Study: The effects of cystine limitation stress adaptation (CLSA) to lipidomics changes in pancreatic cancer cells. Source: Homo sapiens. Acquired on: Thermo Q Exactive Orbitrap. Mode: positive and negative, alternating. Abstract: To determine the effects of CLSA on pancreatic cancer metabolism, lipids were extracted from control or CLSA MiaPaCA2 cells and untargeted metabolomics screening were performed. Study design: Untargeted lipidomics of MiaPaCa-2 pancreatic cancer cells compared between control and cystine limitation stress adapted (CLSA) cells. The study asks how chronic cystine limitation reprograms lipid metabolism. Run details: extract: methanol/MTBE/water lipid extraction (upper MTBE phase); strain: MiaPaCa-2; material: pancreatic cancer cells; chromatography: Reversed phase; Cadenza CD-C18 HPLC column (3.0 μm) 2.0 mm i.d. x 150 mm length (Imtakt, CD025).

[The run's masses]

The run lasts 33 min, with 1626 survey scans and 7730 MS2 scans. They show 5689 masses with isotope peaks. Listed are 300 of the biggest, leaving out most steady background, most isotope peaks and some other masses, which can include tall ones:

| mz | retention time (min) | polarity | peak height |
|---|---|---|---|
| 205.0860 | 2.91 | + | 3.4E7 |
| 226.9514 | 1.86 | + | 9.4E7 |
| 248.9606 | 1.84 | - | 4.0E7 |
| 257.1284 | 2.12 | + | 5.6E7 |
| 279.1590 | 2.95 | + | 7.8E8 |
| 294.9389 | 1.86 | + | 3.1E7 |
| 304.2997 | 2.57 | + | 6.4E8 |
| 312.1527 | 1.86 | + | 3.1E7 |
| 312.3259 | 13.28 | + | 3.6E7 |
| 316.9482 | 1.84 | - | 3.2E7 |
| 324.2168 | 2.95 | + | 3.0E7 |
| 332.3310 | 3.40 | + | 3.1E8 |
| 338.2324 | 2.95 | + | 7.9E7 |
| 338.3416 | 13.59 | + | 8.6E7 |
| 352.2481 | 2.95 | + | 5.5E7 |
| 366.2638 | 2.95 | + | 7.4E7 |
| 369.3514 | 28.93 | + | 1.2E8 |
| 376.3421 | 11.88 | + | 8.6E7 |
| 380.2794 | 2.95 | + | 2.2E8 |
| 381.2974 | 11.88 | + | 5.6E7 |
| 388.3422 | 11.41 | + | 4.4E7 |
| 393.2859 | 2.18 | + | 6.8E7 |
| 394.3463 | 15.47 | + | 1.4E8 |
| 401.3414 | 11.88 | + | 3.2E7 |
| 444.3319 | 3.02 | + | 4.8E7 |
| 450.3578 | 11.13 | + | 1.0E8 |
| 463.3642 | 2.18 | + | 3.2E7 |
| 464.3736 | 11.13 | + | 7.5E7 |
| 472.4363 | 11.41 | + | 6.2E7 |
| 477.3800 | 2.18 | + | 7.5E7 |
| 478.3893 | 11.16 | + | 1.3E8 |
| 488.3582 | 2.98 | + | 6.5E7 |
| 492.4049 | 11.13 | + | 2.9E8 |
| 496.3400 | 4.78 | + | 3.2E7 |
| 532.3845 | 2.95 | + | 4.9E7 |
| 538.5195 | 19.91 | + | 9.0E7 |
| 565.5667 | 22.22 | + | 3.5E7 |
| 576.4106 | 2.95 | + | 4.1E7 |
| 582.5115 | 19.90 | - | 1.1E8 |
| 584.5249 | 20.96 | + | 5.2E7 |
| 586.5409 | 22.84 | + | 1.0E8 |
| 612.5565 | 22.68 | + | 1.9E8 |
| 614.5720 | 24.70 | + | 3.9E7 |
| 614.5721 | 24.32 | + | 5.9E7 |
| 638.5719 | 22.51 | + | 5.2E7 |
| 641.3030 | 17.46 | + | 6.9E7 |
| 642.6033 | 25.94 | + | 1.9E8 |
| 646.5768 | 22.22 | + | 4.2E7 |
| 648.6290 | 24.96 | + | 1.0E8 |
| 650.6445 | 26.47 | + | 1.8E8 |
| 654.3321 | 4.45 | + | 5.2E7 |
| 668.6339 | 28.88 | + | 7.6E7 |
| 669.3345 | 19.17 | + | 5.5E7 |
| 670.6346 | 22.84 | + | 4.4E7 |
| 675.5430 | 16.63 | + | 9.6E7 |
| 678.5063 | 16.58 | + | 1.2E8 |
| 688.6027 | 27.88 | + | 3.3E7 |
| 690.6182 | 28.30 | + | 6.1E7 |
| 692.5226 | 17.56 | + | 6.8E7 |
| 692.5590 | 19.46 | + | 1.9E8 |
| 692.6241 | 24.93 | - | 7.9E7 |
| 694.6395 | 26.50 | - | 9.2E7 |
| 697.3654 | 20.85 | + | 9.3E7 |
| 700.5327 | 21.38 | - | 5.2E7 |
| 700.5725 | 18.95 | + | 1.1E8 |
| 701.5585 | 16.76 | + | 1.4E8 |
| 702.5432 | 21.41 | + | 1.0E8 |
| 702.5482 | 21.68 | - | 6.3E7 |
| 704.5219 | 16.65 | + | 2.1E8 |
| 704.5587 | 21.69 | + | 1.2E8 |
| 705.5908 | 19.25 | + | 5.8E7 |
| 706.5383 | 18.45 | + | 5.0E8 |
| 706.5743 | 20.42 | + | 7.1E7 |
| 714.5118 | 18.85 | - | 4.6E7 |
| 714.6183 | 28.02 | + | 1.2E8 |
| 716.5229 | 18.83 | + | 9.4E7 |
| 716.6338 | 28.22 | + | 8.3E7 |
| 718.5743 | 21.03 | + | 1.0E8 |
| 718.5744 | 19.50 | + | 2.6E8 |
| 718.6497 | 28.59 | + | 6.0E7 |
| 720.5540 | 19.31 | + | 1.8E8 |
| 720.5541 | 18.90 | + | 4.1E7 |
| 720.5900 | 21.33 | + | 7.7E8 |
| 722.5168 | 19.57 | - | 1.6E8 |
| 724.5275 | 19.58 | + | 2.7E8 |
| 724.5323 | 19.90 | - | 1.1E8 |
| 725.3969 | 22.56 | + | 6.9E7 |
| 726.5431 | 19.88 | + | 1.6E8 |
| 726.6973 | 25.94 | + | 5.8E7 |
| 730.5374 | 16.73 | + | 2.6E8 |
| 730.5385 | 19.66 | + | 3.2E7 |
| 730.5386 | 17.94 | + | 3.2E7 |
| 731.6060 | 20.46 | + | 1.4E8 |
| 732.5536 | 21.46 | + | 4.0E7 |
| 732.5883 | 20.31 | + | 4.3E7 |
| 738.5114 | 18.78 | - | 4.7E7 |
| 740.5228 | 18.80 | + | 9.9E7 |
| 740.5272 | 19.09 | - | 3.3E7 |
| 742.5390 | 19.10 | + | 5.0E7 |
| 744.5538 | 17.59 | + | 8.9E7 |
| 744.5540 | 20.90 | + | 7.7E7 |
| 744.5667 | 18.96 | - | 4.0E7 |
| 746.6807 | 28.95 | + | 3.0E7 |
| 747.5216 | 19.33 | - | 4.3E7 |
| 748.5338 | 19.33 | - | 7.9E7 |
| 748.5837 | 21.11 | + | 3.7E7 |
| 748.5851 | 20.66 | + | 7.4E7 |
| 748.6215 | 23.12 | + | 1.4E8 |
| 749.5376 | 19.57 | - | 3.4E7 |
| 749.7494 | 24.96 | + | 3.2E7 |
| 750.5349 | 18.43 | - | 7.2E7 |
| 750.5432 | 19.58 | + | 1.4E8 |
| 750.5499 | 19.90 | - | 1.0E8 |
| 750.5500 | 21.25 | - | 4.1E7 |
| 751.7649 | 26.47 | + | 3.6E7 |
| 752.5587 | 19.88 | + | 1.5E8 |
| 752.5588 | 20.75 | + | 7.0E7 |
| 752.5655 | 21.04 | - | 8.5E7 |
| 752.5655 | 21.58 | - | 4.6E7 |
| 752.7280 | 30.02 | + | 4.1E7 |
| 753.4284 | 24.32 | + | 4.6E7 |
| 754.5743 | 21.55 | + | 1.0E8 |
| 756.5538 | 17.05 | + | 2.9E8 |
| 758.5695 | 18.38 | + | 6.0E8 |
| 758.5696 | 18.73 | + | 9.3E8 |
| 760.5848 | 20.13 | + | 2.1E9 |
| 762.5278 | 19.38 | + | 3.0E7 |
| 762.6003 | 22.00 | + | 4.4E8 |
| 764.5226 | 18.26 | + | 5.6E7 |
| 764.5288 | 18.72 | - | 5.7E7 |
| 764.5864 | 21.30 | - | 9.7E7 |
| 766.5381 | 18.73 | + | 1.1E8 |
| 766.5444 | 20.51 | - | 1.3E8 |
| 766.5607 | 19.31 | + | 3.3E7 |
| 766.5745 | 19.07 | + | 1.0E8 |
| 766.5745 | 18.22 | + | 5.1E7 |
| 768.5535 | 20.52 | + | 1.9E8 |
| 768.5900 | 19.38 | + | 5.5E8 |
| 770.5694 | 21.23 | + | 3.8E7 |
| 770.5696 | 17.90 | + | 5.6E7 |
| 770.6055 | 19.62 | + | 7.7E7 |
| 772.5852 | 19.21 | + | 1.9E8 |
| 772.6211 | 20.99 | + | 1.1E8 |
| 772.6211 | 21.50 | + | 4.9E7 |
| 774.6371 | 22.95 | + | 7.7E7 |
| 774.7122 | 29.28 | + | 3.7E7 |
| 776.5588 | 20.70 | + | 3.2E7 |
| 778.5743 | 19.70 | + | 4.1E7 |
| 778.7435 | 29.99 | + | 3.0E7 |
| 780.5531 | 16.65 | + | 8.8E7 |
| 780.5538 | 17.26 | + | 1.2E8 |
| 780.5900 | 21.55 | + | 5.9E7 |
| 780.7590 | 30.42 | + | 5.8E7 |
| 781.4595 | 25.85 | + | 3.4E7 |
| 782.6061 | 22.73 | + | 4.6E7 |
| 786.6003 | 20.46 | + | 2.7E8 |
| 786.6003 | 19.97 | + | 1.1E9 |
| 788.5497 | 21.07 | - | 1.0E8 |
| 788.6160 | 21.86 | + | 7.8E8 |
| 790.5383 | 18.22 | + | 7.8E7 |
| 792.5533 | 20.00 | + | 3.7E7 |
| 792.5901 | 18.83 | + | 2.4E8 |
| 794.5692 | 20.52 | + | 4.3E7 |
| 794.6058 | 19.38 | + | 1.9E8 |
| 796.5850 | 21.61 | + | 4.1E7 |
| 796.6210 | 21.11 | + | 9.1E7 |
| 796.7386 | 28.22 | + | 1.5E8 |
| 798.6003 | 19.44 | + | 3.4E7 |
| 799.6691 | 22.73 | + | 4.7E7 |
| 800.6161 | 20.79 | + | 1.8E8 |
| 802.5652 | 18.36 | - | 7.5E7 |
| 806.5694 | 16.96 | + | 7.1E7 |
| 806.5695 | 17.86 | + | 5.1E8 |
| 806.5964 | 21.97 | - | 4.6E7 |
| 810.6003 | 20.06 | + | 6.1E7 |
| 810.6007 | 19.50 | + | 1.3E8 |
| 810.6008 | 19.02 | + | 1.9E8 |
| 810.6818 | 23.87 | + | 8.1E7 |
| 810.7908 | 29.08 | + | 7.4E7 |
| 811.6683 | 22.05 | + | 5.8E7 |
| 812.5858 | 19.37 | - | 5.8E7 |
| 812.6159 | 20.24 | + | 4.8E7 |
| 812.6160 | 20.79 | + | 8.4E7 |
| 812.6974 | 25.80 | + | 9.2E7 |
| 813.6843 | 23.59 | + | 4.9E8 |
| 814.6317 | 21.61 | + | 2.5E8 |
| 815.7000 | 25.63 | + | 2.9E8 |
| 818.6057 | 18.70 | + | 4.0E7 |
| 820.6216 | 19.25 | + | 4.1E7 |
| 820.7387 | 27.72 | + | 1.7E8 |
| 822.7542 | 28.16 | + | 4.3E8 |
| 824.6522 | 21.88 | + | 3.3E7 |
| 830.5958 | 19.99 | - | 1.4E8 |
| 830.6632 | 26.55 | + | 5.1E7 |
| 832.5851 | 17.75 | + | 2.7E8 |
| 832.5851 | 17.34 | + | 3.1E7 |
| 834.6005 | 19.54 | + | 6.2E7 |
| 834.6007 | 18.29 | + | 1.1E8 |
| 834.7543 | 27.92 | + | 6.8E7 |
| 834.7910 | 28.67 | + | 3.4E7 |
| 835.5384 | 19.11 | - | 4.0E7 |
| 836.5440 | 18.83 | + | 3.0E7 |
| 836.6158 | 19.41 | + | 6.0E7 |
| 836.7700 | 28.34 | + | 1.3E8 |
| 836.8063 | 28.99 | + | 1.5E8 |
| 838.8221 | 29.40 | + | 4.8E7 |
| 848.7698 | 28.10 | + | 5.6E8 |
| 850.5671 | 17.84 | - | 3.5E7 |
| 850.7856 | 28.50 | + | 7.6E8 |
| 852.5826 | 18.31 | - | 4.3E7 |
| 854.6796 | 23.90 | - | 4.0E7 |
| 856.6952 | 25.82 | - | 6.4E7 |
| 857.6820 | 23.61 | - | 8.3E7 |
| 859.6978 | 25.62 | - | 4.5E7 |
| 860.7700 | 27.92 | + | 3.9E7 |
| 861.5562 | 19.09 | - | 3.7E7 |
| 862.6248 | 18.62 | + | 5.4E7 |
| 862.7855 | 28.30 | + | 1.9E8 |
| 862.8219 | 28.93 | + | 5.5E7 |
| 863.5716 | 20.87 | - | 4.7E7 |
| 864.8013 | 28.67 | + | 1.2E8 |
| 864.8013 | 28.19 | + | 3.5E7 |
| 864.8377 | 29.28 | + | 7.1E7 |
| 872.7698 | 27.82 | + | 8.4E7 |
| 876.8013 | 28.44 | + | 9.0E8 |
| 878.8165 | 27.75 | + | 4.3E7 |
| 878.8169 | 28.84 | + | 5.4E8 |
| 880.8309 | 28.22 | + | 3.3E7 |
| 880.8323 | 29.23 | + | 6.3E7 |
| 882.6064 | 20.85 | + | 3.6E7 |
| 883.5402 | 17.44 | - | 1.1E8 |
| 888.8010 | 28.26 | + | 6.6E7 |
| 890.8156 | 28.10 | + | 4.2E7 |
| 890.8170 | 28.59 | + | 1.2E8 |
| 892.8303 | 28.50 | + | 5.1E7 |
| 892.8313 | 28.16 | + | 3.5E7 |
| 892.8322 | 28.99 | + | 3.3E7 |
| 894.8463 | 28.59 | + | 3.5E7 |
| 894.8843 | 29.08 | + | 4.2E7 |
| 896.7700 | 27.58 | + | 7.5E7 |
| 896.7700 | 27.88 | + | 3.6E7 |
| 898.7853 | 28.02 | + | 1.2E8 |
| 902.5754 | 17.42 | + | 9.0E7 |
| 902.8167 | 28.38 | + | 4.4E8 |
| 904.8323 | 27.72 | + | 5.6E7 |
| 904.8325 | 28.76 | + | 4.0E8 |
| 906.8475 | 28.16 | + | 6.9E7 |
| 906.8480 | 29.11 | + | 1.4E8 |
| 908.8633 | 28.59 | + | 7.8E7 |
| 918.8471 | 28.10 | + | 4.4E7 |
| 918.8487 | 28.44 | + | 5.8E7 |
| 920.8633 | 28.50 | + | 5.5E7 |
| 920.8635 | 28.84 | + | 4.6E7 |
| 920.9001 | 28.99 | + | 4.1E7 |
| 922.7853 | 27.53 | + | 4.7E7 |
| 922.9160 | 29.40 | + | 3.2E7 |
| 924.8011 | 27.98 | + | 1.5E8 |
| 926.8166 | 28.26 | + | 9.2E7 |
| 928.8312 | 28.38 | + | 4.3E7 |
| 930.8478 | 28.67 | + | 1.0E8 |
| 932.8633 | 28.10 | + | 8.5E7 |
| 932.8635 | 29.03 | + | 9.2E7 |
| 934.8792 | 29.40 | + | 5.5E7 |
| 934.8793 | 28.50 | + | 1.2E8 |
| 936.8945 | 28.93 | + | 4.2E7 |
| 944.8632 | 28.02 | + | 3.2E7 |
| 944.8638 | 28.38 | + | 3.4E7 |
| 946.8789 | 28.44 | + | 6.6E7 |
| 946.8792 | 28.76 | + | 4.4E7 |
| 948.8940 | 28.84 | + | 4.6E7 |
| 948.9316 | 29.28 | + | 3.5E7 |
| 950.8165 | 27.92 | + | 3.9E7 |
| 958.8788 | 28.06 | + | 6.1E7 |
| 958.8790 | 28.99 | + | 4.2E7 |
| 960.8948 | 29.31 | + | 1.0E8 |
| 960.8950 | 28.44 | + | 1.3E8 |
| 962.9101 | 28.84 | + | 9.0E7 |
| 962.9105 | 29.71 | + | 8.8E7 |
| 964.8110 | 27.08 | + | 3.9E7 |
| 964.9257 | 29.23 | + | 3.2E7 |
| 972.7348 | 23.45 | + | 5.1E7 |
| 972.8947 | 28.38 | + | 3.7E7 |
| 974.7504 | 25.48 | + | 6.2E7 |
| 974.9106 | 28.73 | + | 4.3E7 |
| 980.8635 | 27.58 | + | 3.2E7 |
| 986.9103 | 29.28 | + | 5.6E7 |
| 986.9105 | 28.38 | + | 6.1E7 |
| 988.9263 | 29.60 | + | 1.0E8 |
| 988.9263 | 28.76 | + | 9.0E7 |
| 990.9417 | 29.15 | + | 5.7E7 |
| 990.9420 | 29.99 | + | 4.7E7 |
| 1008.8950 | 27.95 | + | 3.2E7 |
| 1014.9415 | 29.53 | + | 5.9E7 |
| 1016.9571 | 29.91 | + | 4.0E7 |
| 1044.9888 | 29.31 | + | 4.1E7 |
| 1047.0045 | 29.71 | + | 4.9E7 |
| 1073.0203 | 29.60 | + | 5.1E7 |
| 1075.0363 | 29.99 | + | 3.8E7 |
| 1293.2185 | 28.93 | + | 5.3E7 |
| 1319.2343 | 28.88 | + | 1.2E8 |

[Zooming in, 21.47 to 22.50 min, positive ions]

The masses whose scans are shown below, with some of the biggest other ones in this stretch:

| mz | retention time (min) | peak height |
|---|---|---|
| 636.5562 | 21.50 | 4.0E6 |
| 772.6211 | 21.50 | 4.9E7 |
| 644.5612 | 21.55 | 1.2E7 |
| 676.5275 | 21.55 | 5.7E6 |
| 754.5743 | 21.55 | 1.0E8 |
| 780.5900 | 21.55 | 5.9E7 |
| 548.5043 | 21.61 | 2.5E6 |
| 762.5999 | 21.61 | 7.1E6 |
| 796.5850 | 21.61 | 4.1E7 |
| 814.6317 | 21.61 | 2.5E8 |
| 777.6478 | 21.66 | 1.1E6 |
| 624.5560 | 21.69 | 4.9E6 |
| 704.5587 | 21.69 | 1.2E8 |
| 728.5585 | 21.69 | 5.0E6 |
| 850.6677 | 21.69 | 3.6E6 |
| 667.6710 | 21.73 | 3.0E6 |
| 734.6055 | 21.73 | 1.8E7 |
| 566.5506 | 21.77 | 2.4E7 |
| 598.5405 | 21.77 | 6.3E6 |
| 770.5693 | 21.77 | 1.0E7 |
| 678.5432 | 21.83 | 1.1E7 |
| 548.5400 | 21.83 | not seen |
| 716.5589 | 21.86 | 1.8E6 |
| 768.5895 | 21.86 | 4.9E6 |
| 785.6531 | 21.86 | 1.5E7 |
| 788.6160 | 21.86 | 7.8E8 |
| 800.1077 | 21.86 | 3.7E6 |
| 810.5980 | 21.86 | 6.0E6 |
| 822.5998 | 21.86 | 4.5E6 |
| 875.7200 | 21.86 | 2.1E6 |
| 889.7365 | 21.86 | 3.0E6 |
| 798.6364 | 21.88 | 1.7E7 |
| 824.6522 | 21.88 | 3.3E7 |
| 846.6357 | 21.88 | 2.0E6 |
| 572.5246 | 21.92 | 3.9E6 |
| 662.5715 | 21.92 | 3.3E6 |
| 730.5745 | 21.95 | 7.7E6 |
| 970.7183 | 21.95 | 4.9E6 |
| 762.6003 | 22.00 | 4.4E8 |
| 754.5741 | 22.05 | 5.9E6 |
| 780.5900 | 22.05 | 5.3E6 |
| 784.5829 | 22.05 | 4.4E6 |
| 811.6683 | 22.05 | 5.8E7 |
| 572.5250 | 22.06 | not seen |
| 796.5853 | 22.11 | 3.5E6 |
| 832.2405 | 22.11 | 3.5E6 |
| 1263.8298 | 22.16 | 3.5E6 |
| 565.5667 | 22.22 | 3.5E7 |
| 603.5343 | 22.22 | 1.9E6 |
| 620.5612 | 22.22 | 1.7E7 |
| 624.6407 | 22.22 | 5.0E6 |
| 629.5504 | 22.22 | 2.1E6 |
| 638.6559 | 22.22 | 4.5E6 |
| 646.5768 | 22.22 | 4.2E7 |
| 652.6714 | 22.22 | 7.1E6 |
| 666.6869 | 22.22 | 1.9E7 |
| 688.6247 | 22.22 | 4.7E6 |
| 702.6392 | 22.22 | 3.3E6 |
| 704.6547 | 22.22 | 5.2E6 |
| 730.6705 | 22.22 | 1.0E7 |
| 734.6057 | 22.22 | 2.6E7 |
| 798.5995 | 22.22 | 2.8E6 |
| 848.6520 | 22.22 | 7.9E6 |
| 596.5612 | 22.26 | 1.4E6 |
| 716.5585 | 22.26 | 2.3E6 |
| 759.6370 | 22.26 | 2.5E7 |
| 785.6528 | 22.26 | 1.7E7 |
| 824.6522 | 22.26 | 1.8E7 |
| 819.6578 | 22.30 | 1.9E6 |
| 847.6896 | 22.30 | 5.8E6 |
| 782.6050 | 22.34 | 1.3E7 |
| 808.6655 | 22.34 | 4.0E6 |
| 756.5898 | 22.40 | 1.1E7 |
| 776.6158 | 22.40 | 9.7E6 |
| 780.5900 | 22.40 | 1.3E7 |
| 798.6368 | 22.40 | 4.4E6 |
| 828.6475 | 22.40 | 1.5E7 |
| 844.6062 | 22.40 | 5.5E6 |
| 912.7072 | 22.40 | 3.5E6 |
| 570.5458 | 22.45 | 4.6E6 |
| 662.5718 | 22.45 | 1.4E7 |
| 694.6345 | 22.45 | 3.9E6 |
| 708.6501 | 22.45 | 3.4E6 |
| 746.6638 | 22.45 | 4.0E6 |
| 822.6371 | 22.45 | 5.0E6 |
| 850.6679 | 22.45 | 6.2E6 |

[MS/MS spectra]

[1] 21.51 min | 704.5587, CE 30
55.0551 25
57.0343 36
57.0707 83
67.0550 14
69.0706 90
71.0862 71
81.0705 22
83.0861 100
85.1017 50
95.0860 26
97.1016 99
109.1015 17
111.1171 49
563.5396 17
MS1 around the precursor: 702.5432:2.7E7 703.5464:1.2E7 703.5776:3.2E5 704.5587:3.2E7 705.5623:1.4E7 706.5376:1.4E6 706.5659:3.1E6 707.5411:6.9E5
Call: [M+H]+ of PE O-34:1, C39H78NO7P. Estimated probability 0.92.
Fragment ions:
  55.0551: C4H7+
  57.0343: C3H5O+
  57.0707: C4H9+
  67.0550: C5H7+
  69.0706: C5H9+
  71.0862: C5H11+
  81.0705: C6H9+
  83.0861: C6H11+
  85.1017: C6H13+
  95.0860: C7H11+
  97.1016: C7H13+
  109.1015: C8H13+
  111.1171: C8H15+
  563.5396: C37H71O3+

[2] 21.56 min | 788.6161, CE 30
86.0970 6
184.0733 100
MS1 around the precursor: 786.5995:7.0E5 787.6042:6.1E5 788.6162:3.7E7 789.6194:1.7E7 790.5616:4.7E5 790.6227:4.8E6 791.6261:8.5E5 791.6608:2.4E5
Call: [M+H]+ of PC 36:1, C44H86NO8P. Estimated probability 0.95.
Fragment ions:
  86.0970: C5H12N+
  184.0733: C5H15NO4P+

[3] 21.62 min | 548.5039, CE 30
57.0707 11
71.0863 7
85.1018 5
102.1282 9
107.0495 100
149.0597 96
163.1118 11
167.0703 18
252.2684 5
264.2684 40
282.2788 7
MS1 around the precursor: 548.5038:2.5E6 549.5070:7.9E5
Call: Cer 18:1;O2/17:2, C35H65NO3, [M+H]+; ceramide by its class-specific fragments.
Fragment ions:
  57.0707: C4H9+
  71.0863: C5H11+
  85.1018: C6H13+
  102.1282: C6H16N+
  107.0495: C7H7O+
  149.0597: C9H9O2+
  163.1118: C11H15O+
  167.0703: C9H11O3+
  252.2684: C17H34N+
  264.2684: C18H34N+
  282.2788: C18H36NO+

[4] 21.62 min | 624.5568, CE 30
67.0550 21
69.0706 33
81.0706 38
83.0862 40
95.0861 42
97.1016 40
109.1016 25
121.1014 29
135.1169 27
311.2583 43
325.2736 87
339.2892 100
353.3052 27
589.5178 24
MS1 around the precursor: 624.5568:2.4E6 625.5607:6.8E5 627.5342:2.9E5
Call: The ion is C38H74NO5+. Estimated probability 1.00. Likely class: Glycerolipids.
Fragment ions:
  67.0550: C5H7+
  69.0706: C5H9+
  81.0706: C6H9+
  83.0862: C6H11+
  95.0861: C7H11+
  97.1016: C7H13+
  109.1016: C8H13+
  121.1014: C9H13+
  135.1169: C10H15+
  311.2583: C19H35O3+
  325.2736: C20H37O3+
  339.2892: C21H39O3+
  353.3052: C22H41O3+
  589.5178: C38H69O4+

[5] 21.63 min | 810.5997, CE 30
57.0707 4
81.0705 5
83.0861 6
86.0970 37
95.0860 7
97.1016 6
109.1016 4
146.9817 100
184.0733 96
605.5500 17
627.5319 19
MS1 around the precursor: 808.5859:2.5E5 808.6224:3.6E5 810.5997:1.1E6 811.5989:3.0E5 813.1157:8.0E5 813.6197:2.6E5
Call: Comes out with scan 2, and the two masses fit one molecule, C44H86NO8P, as [M+H]+ there and [M+Na]+ here. The ion is then C44H86NNaO8P+.
Fragment ions:
  57.0707: C4H9+
  81.0705: C6H9+
  83.0861: C6H11+
  86.0970: C5H12N+
  95.0860: C7H11+
  97.1016: C7H13+
  109.1016: C8H13+
  146.9817: C2H5NaO4P+
  627.5319: C39H72NaO4+

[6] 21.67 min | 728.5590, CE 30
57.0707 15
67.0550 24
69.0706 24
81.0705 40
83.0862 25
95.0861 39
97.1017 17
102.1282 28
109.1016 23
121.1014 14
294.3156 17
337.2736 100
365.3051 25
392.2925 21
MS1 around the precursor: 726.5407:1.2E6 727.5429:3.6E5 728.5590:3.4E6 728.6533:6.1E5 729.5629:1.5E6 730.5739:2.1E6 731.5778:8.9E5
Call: The ion is C41H79NO7P+. Estimated probability 1.00. Likely class: Glycerophospholipids.
Fragment ions:
  57.0707: C4H9+
  67.0550: C5H7+
  69.0706: C5H9+
  81.0705: C6H9+
  83.0862: C6H11+
  95.0861: C7H11+
  97.1017: C7H13+
  102.1282: C6H16N+
  109.1016: C8H13+
  121.1014: C9H13+
  294.3156: C20H40N+
  337.2736: C21H37O3+
  365.3051: C23H41O3+
  392.2925: C20H43NO4P+

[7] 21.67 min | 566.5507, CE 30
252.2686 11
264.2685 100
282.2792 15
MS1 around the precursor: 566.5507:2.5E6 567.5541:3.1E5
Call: Level 3: Cer 18:1;O2/18:0 | C36H71NO3 | [M+H]+.
Fragment ions:
  252.2686: C17H34N+
  264.2685: C18H34N+
  282.2792: C18H36NO+

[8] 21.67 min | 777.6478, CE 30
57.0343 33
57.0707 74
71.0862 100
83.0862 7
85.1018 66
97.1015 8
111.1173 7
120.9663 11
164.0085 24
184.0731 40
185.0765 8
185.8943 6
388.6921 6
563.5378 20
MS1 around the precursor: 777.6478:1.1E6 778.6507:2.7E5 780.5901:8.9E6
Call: A weak lead: PE O-38:1, C43H86NO7P, [M+NH4]+. Estimated probability 0.56.
Fragment ions:
  57.0343: C3H5O+
  57.0707: C4H9+
  71.0862: C5H11+
  83.0862: C6H11+
  85.1018: C6H13+
  97.1015: C7H13+
  111.1173: C8H15+
  184.0731: C5H15NO4P+
  563.5378: C37H71O3+

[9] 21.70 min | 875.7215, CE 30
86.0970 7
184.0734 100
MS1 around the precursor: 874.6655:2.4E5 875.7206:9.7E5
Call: Ion C49H100N2O8P+, likely [M+NH4]+ of C49H96NO8P; structure open. Estimated probability 0.73.
Fragment ions:
  86.0970: C5H12N+
  184.0734: C5H15NO4P+

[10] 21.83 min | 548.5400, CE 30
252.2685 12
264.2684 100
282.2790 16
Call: Level 3: Cer 18:1;O2/18:0 | C36H71NO3 | [M+H-H2O]+.
Fragment ions:
  252.2685: C17H34N+
  264.2684: C18H34N+
  282.2790: C18H36NO+

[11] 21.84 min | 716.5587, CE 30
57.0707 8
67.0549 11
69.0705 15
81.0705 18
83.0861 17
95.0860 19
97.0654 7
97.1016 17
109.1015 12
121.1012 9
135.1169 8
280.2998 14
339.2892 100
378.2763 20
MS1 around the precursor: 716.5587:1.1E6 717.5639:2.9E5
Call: The ion is C40H79NO7P+. Estimated probability 1.00. Likely class: Glycerophospholipids.
Fragment ions:
  57.0707: C4H9+
  67.0549: C5H7+
  69.0705: C5H9+
  81.0705: C6H9+
  83.0861: C6H11+
  95.0860: C7H11+
  97.0654: C6H9O+
  97.1016: C7H13+
  109.1015: C8H13+
  121.1012: C9H13+
  135.1169: C10H15+
  280.2998: C19H38N+
  339.2892: C21H39O3+
  378.2763: C19H41NO4P+

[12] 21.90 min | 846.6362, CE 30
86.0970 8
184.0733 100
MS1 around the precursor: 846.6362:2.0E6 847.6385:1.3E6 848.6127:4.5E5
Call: Ion C50H89NO7P+, likely [M+H]+ of C50H88NO7P; structure open. Estimated probability 0.99. Likely class: Glycerophospholipids.
Fragment ions:
  86.0970: C5H12N+
  184.0733: C5H15NO4P+

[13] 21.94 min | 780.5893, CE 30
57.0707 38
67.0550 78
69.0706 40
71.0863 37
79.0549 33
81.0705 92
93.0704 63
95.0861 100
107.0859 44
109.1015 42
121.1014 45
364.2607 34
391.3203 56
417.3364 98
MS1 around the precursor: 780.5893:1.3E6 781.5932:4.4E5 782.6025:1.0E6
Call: The ion is C45H83NO7P+. Estimated probability 0.94. Likely class: Glycerophospholipids. A better scan would help confirm this.
Fragment ions:
  57.0707: C4H9+
  67.0550: C5H7+
  69.0706: C5H9+
  71.0863: C5H11+
  79.0549: C6H7+
  81.0705: C6H9+
  93.0704: C7H9+
  95.0861: C7H11+
  107.0859: C8H11+
  109.1015: C8H13+
  121.1014: C9H13+
  364.2607: C18H39NO4P+
  391.3203: C25H43O3+
  417.3364: C27H45O3+

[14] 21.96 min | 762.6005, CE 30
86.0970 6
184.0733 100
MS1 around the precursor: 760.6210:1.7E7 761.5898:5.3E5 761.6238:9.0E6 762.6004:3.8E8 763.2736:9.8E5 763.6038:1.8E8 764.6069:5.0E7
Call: phosphatidylcholine; PC 34:0; C42H84NO8P; [M+H]+.
Fragment ions:
  86.0970: C5H12N+
  184.0733: C5H15NO4P+

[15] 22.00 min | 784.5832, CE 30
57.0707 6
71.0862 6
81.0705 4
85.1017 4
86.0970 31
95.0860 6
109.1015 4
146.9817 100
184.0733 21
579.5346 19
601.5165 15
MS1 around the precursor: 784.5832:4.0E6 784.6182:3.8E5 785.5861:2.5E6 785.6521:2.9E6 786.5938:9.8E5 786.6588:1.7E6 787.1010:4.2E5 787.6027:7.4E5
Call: Elutes with scan 14, and together they fit one molecule, C42H84NO8P, as [M+H]+ there and [M+Na]+ here. Lipid PC 34:0 (C42H84NO8P, [M+Na]+), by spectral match. Belongs to phosphatidylcholine.
Fragment ions:
  71.0862: C5H11+
  81.0705: C6H9+
  85.1017: C6H13+
  86.0970: C5H12N+
  95.0860: C7H11+
  109.1015: C8H13+
  146.9817: C2H5NaO4P+
  601.5165: C37H70NaO4+

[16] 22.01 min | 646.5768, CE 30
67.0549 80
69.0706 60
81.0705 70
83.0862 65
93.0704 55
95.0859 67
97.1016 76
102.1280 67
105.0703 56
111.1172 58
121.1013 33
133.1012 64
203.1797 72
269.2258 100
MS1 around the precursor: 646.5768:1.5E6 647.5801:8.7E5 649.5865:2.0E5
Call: The ion is C41H76NO4+. Estimated probability 0.93. Likely class: Glycerolipids.
Fragment ions:
  67.0549: C5H7+
  69.0706: C5H9+
  81.0705: C6H9+
  83.0862: C6H11+
  93.0704: C7H9+
  95.0859: C7H11+
  97.1016: C7H13+
  105.0703: C8H9+
  111.1172: C8H15+
  121.1013: C9H13+
  133.1012: C10H13+
  203.1797: C15H23+
  269.2258: C20H29+

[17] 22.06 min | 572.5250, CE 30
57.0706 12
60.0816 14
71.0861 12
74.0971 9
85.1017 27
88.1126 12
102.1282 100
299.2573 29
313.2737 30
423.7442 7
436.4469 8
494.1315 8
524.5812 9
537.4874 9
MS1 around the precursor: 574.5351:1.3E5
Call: The ion is C34H70NO5+. Estimated probability 0.94. Likely class: Glycerolipids.
Fragment ions:
  57.0706: C4H9+
  71.0861: C5H11+
  85.1017: C6H13+
  299.2573: C18H35O3+
  313.2737: C19H37O3+
  537.4874: C34H65O4+

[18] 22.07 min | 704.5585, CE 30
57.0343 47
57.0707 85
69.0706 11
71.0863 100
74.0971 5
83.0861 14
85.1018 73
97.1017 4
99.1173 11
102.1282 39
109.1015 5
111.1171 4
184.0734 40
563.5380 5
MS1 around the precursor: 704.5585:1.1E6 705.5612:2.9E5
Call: Probably PE O-34:1, C39H78NO7P, as [M+H]+. Estimated probability 0.87.
Fragment ions:
  57.0343: C3H5O+
  57.0707: C4H9+
  69.0706: C5H9+
  71.0863: C5H11+
  74.0971: C4H12N+
  83.0861: C6H11+
  85.1018: C6H13+
  97.1017: C7H13+
  99.1173: C7H15+
  102.1282: C6H16N+
  109.1015: C8H13+
  111.1171: C8H15+
  184.0734: C5H15NO4P+
  563.5380: C37H71O3+

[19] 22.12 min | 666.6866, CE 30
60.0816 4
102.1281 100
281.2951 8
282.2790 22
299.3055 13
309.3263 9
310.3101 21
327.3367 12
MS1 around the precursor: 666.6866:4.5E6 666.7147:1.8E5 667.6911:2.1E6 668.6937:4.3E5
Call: The ion is best explained as C42H88N3O2+.
Fragment ions:
  60.0816: C3H10N+
  102.1281: C6H16N+
  281.2951: C18H37N2+
  282.2790: C18H36NO+
  299.3055: C18H39N2O+
  309.3263: C20H41N2+
  310.3101: C20H40NO+
  327.3367: C20H43N2O+

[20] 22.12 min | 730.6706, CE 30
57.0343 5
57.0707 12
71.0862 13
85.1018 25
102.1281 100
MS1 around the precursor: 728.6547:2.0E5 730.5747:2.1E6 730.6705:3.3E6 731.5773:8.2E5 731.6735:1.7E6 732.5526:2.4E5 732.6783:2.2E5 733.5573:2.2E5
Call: The ion is best explained as C47H88NO4+.
Fragment ions:
  57.0343: C3H5O+
  57.0707: C4H9+
  71.0862: C5H11+
  85.1018: C6H13+

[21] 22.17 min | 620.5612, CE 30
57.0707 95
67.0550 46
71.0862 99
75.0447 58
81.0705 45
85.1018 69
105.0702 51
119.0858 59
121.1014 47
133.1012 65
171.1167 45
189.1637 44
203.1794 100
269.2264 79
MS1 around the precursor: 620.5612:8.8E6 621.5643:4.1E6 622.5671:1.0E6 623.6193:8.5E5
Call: The ion is C39H74NO4+. Estimated probability 0.98. Likely class: Glycerolipids.
Fragment ions:
  57.0707: C4H9+
  67.0550: C5H7+
  71.0862: C5H11+
  75.0447: C3H7O2+
  81.0705: C6H9+
  85.1018: C6H13+
  105.0702: C8H9+
  119.0858: C9H11+
  121.1014: C9H13+
  133.1012: C10H13+
  171.1167: C13H15+
  189.1637: C14H21+
  203.1794: C15H23+
  269.2264: C20H29+

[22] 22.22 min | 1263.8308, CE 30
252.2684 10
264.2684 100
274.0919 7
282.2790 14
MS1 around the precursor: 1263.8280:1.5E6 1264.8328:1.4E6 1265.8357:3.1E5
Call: [M+H]+ of C65H118N2O21; a weak lead is GM3 d18:1/24:1, CCCCCCCCC=CCCCCCCCCCCCCCC(=O)NC(COC1OC(CO)C(OC2OC(CO)C(O)C(OC3(C(=O)O)CC(O)C(NC(C)=O)C(C(O)C(O)CO)O3)C2O)C(O)C1O)C(O)C=CCCCCCCCCCCCCC or something close to it. Estimated probability 0.52. Likely class: Sphingolipids.
Fragment ions:
  252.2684: C17H34N+
  264.2684: C18H34N+
  274.0919: C11H16NO7+
  282.2790: C18H36NO+

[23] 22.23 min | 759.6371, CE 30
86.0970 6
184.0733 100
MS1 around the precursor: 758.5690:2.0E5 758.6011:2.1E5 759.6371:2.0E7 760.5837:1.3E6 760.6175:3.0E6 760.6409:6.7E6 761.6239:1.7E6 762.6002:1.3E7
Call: Lipid: SM 38:1;O2 (C43H87N2O6P, [M+H]+).
Fragment ions:
  86.0970: C5H12N+
  184.0733: C5H15NO4P+

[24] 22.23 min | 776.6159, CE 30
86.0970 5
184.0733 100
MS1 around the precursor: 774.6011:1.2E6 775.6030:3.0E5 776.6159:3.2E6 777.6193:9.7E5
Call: Lipid: PC 35:0 (C43H86NO8P, [M+H]+).
Fragment ions:
  86.0970: C5H12N+
  184.0733: C5H15NO4P+

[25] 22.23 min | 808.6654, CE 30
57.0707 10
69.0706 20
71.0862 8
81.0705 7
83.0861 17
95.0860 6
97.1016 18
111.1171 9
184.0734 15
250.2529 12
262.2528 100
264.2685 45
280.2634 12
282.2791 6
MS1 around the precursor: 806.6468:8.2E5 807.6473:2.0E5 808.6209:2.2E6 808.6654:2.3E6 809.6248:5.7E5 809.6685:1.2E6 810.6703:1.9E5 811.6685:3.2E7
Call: Lipid: HexCer 42:3;O2 (C48H89NO8, [M+H]+).
Fragment ions:
  57.0707: C4H9+
  69.0706: C5H9+
  71.0862: C5H11+
  81.0705: C6H9+
  83.0861: C6H11+
  95.0860: C7H11+
  97.1016: C7H13+
  111.1171: C8H15+
  250.2529: C17H32N+
  262.2528: C18H32N+
  264.2685: C18H34N+
  280.2634: C18H34NO+
  282.2791: C18H36NO+

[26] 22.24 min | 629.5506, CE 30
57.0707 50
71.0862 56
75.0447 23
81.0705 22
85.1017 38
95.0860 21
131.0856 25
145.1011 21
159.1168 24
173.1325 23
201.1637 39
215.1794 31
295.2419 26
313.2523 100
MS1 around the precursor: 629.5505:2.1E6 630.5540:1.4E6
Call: The ion is C41H73O4+. Estimated probability 1.00. Likely class: Glycerolipids.
Fragment ions:
  57.0707: C4H9+
  71.0862: C5H11+
  75.0447: C3H7O2+
  81.0705: C6H9+
  85.1017: C6H13+
  95.0860: C7H11+
  131.0856: C10H11+
  145.1011: C11H13+
  159.1168: C12H15+
  173.1325: C13H17+
  201.1637: C15H21+
  215.1794: C16H23+
  295.2419: C22H31+
  313.2523: C22H33O+

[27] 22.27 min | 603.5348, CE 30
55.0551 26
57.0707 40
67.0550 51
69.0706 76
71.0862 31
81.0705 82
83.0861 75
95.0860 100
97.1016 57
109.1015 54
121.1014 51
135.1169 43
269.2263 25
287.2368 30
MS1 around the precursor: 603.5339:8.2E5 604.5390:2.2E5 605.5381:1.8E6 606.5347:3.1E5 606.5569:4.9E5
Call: Ion C39H71O4+, likely [M+H-H2O]+ of C39H72O5; structure open. Estimated probability 0.93. Likely class: Glycerolipids.
Fragment ions:
  55.0551: C4H7+
  57.0707: C4H9+
  67.0550: C5H7+
  69.0706: C5H9+
  71.0862: C5H11+
  81.0705: C6H9+
  83.0861: C6H11+
  95.0860: C7H11+
  97.1016: C7H13+
  109.1015: C8H13+
  121.1014: C9H13+
  135.1169: C10H15+
  269.2263: C20H29+
  287.2368: C20H31O+

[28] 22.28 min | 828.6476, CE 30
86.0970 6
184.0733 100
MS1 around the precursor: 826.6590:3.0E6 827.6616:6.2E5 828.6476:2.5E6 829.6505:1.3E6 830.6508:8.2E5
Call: Tentative composition C47H91NO8P+.
Fragment ions:
  86.0970: C5H12N+
  184.0733: C5H15NO4P+

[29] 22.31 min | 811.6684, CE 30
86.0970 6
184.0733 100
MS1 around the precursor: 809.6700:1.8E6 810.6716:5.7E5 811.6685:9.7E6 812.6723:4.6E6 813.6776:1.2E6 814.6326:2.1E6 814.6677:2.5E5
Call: Fragments are those of a sphingomyelin. Mass fits SM 42:3;O2, C47H91N2O6P, as [M+H]+.
Fragment ions:
  86.0970: C5H12N+
  184.0733: C5H15NO4P+

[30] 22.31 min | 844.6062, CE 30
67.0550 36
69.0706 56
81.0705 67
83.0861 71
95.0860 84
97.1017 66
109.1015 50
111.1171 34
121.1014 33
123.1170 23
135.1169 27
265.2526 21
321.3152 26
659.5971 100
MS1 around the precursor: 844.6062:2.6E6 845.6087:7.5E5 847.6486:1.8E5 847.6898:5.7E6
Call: [M+H]+ of PS 40:2, C46H86NO10P (rule-based lipid annotation).
Fragment ions:
  67.0550: C5H7+
  69.0706: C5H9+
  81.0705: C6H9+
  83.0861: C6H11+
  95.0860: C7H11+
  97.1017: C7H13+
  109.1015: C8H13+
  111.1171: C8H15+
  121.1014: C9H13+
  123.1170: C9H15+
  135.1169: C10H15+
  265.2526: C18H33O+
  321.3152: C22H41O+
  659.5971: C43H79O4+

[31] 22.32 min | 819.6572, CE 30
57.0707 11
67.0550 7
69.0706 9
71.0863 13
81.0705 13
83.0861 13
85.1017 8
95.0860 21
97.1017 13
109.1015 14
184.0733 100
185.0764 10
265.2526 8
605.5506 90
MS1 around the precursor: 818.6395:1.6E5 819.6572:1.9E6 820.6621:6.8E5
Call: Ion C45H92N2O8P+, likely [M+NH4]+ of C45H88NO8P; structure open. Estimated probability 0.90.
Fragment ions:
  57.0707: C4H9+
  67.0550: C5H7+
  69.0706: C5H9+
  71.0863: C5H11+
  81.0705: C6H9+
  83.0861: C6H11+
  85.1017: C6H13+
  95.0860: C7H11+
  97.1017: C7H13+
  109.1015: C8H13+
  184.0733: C5H15NO4P+
  265.2526: C18H33O+
  605.5506: C39H73O4+

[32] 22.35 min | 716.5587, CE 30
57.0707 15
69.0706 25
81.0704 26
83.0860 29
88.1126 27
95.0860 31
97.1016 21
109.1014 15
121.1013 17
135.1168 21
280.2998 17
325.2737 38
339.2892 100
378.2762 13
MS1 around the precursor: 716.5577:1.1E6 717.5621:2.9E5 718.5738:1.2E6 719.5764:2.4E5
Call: The ion is C40H79NO7P+. Estimated probability 1.00. Likely class: Glycerophospholipids.
Fragment ions:
  57.0707: C4H9+
  69.0706: C5H9+
  81.0704: C6H9+
  83.0860: C6H11+
  88.1126: C5H14N+
  95.0860: C7H11+
  97.1016: C7H13+
  109.1014: C8H13+
  121.1013: C9H13+
  135.1168: C10H15+
  280.2998: C19H38N+
  325.2737: C20H37O3+
  339.2892: C21H39O3+
  378.2762: C19H41NO4P+

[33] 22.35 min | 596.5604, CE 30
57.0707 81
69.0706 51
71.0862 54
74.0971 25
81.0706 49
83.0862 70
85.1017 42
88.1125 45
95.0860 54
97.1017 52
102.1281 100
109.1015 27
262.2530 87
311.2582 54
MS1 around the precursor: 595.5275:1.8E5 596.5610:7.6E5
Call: The ion is C37H74NO4+. Estimated probability 0.98. Likely class: Glycerolipids.
Fragment ions:
  57.0707: C4H9+
  69.0706: C5H9+
  71.0862: C5H11+
  81.0706: C6H9+
  83.0862: C6H11+
  85.1017: C6H13+
  95.0860: C7H11+
  97.1017: C7H13+
  109.1015: C8H13+
  262.2530: C18H32N+
  311.2582: C19H35O3+

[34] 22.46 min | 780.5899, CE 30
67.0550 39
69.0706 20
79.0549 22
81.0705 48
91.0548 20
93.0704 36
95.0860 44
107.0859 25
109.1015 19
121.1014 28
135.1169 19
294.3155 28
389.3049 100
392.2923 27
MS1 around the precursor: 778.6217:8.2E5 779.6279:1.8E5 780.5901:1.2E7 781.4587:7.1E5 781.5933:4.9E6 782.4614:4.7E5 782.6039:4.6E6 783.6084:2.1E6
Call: The ion is C45H83NO7P+. Estimated probability 0.96. Likely class: Glycerophospholipids.
Fragment ions:
  67.0550: C5H7+
  69.0706: C5H9+
  79.0549: C6H7+
  81.0705: C6H9+
  91.0548: C7H7+
  93.0704: C7H9+
  95.0860: C7H11+
  107.0859: C8H11+
  109.1015: C8H13+
  121.1014: C9H13+
  135.1169: C10H15+
  294.3155: C20H40N+
  389.3049: C25H41O3+
  392.2923: C20H43NO4P+

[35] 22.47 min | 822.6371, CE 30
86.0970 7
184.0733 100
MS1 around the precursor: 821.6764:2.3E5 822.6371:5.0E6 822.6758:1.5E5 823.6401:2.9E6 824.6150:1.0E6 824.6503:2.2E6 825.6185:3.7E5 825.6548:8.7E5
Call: Ion C48H89NO7P+, likely [M+H]+ of C48H88NO7P; structure open. Estimated probability 1.00. Likely class: Glycerophospholipids.
Fragment ions:
  86.0970: C5H12N+
  184.0733: C5H15NO4P+

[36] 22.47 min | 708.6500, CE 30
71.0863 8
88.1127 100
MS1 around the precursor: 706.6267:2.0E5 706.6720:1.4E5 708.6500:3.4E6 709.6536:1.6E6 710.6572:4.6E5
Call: Tentative composition C44H86NO5+. Estimated probability 0.67.
Fragment ions:
  71.0863: C5H11+
  88.1127: C5H14N+

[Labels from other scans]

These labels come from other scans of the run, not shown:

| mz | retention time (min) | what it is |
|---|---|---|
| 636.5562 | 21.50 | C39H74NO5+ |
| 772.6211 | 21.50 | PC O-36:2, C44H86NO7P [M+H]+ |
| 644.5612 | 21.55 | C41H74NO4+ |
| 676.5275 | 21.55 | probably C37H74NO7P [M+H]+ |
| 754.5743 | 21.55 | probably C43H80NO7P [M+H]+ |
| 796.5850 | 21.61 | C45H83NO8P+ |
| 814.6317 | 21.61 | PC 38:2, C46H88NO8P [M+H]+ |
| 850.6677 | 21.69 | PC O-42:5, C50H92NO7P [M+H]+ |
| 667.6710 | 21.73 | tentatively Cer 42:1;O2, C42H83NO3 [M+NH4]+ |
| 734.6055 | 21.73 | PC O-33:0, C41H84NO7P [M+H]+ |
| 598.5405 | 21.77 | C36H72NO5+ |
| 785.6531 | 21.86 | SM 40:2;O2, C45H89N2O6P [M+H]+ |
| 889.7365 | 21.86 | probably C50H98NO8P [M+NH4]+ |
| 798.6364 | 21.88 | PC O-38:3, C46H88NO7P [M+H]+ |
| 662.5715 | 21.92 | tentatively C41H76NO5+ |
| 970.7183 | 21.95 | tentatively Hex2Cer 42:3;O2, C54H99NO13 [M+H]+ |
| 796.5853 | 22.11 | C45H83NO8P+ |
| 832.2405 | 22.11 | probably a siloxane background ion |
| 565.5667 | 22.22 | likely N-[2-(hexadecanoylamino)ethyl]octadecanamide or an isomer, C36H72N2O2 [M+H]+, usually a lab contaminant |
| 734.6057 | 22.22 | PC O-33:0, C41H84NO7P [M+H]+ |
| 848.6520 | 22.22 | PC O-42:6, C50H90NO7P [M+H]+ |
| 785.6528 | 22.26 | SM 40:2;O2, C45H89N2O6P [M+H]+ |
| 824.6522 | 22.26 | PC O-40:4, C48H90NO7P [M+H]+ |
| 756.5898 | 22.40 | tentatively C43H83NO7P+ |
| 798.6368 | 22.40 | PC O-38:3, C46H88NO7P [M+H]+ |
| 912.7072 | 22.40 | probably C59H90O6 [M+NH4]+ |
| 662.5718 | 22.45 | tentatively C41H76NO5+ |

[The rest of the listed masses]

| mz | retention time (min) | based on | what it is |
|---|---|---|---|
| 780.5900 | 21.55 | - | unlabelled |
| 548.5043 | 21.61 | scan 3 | Cer 18:1;O2/17:2, C35H65NO3 [M+H]+ |
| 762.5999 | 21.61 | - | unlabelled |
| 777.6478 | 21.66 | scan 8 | tentatively PE O-38:1, C43H86NO7P [M+NH4]+ |
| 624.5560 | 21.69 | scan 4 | C38H74NO5+ |
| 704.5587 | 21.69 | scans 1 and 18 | PE O-34:1, C39H78NO7P [M+H]+ |
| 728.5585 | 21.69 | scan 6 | C41H79NO7P+ |
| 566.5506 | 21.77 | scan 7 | Cer 18:1;O2/18:0, C36H71NO3 [M+H]+ |
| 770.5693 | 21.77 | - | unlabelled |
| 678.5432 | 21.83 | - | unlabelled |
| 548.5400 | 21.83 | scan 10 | Cer 18:1;O2/18:0, C36H71NO3 [M+H-H2O]+ (not in the survey scan, so doubtful) |
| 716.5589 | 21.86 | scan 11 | C40H79NO7P+ |
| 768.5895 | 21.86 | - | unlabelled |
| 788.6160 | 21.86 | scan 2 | PC 36:1, C44H86NO8P [M+H]+ |
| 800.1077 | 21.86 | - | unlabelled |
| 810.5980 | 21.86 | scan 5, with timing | probably [M+Na]+ of the molecule that gives 788.6160 (PC 36:1) |
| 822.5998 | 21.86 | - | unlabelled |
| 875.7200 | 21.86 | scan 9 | probably C49H96NO8P [M+NH4]+ |
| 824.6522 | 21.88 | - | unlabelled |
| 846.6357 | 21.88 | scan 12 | probably C50H88NO7P [M+H]+ |
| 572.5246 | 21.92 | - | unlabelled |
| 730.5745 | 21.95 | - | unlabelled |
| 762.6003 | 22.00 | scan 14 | PC 34:0, C42H84NO8P [M+H]+ |
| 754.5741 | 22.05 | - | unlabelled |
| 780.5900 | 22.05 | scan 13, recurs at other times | probably C45H83NO7P+ (perhaps background, or a peak's tail) |
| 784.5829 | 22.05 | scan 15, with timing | probably [M+Na]+ of the molecule that gives 762.6003 (PC 34:0) |
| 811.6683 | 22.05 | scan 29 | SM 42:3;O2, C47H91N2O6P [M+H]+ |
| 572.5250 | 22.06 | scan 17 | C34H70NO5+ (not in the survey scan, so doubtful) |
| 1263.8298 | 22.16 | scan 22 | tentatively GM3 d18:1/24:1 or an isomer, C65H118N2O21 [M+H]+ |
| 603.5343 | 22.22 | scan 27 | probably C39H72O5 [M+H-H2O]+ |
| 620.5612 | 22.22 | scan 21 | C39H74NO4+ |
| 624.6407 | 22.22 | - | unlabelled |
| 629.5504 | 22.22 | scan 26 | C41H73O4+ |
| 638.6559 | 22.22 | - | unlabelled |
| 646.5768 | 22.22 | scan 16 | C41H76NO4+ |
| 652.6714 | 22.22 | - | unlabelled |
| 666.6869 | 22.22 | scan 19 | C42H88N3O2+ |
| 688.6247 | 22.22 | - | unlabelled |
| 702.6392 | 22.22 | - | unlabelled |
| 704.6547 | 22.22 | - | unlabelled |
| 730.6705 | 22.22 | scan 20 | C47H88NO4+ |
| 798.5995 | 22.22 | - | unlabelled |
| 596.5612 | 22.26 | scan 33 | C37H74NO4+ |
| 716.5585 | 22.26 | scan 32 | C40H79NO7P+ |
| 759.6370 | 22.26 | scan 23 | SM 38:1;O2, C43H87N2O6P [M+H]+ |
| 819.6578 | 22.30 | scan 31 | probably C45H88NO8P [M+NH4]+ |
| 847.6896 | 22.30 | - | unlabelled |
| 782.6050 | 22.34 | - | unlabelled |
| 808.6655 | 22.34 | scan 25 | HexCer 42:3;O2, C48H89NO8 [M+H]+ |
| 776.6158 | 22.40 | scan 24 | PC 35:0, C43H86NO8P [M+H]+ |
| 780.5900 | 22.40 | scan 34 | C45H83NO7P+ |
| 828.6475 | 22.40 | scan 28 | tentatively C47H91NO8P+ |
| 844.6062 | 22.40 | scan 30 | PS 40:2, C46H86NO10P [M+H]+ |
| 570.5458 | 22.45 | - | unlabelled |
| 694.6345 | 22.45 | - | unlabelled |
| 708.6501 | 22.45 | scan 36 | tentatively C44H86NO5+ |
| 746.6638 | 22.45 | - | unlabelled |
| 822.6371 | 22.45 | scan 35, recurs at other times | probably C48H88NO7P [M+H]+ (perhaps background, or a peak's tail) |
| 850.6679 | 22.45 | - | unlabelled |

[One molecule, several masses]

- At 21.86 min, 2 masses probably come from one molecule, PC 36:1 (C44H86NO8P): 788.6160 [M+H]+ and 810.5980 [M+Na]+.
- At 22.00 min, 2 masses probably come from one molecule, PC 34:0 (C42H84NO8P): 762.6003 [M+H]+ and 784.5829 [M+Na]+.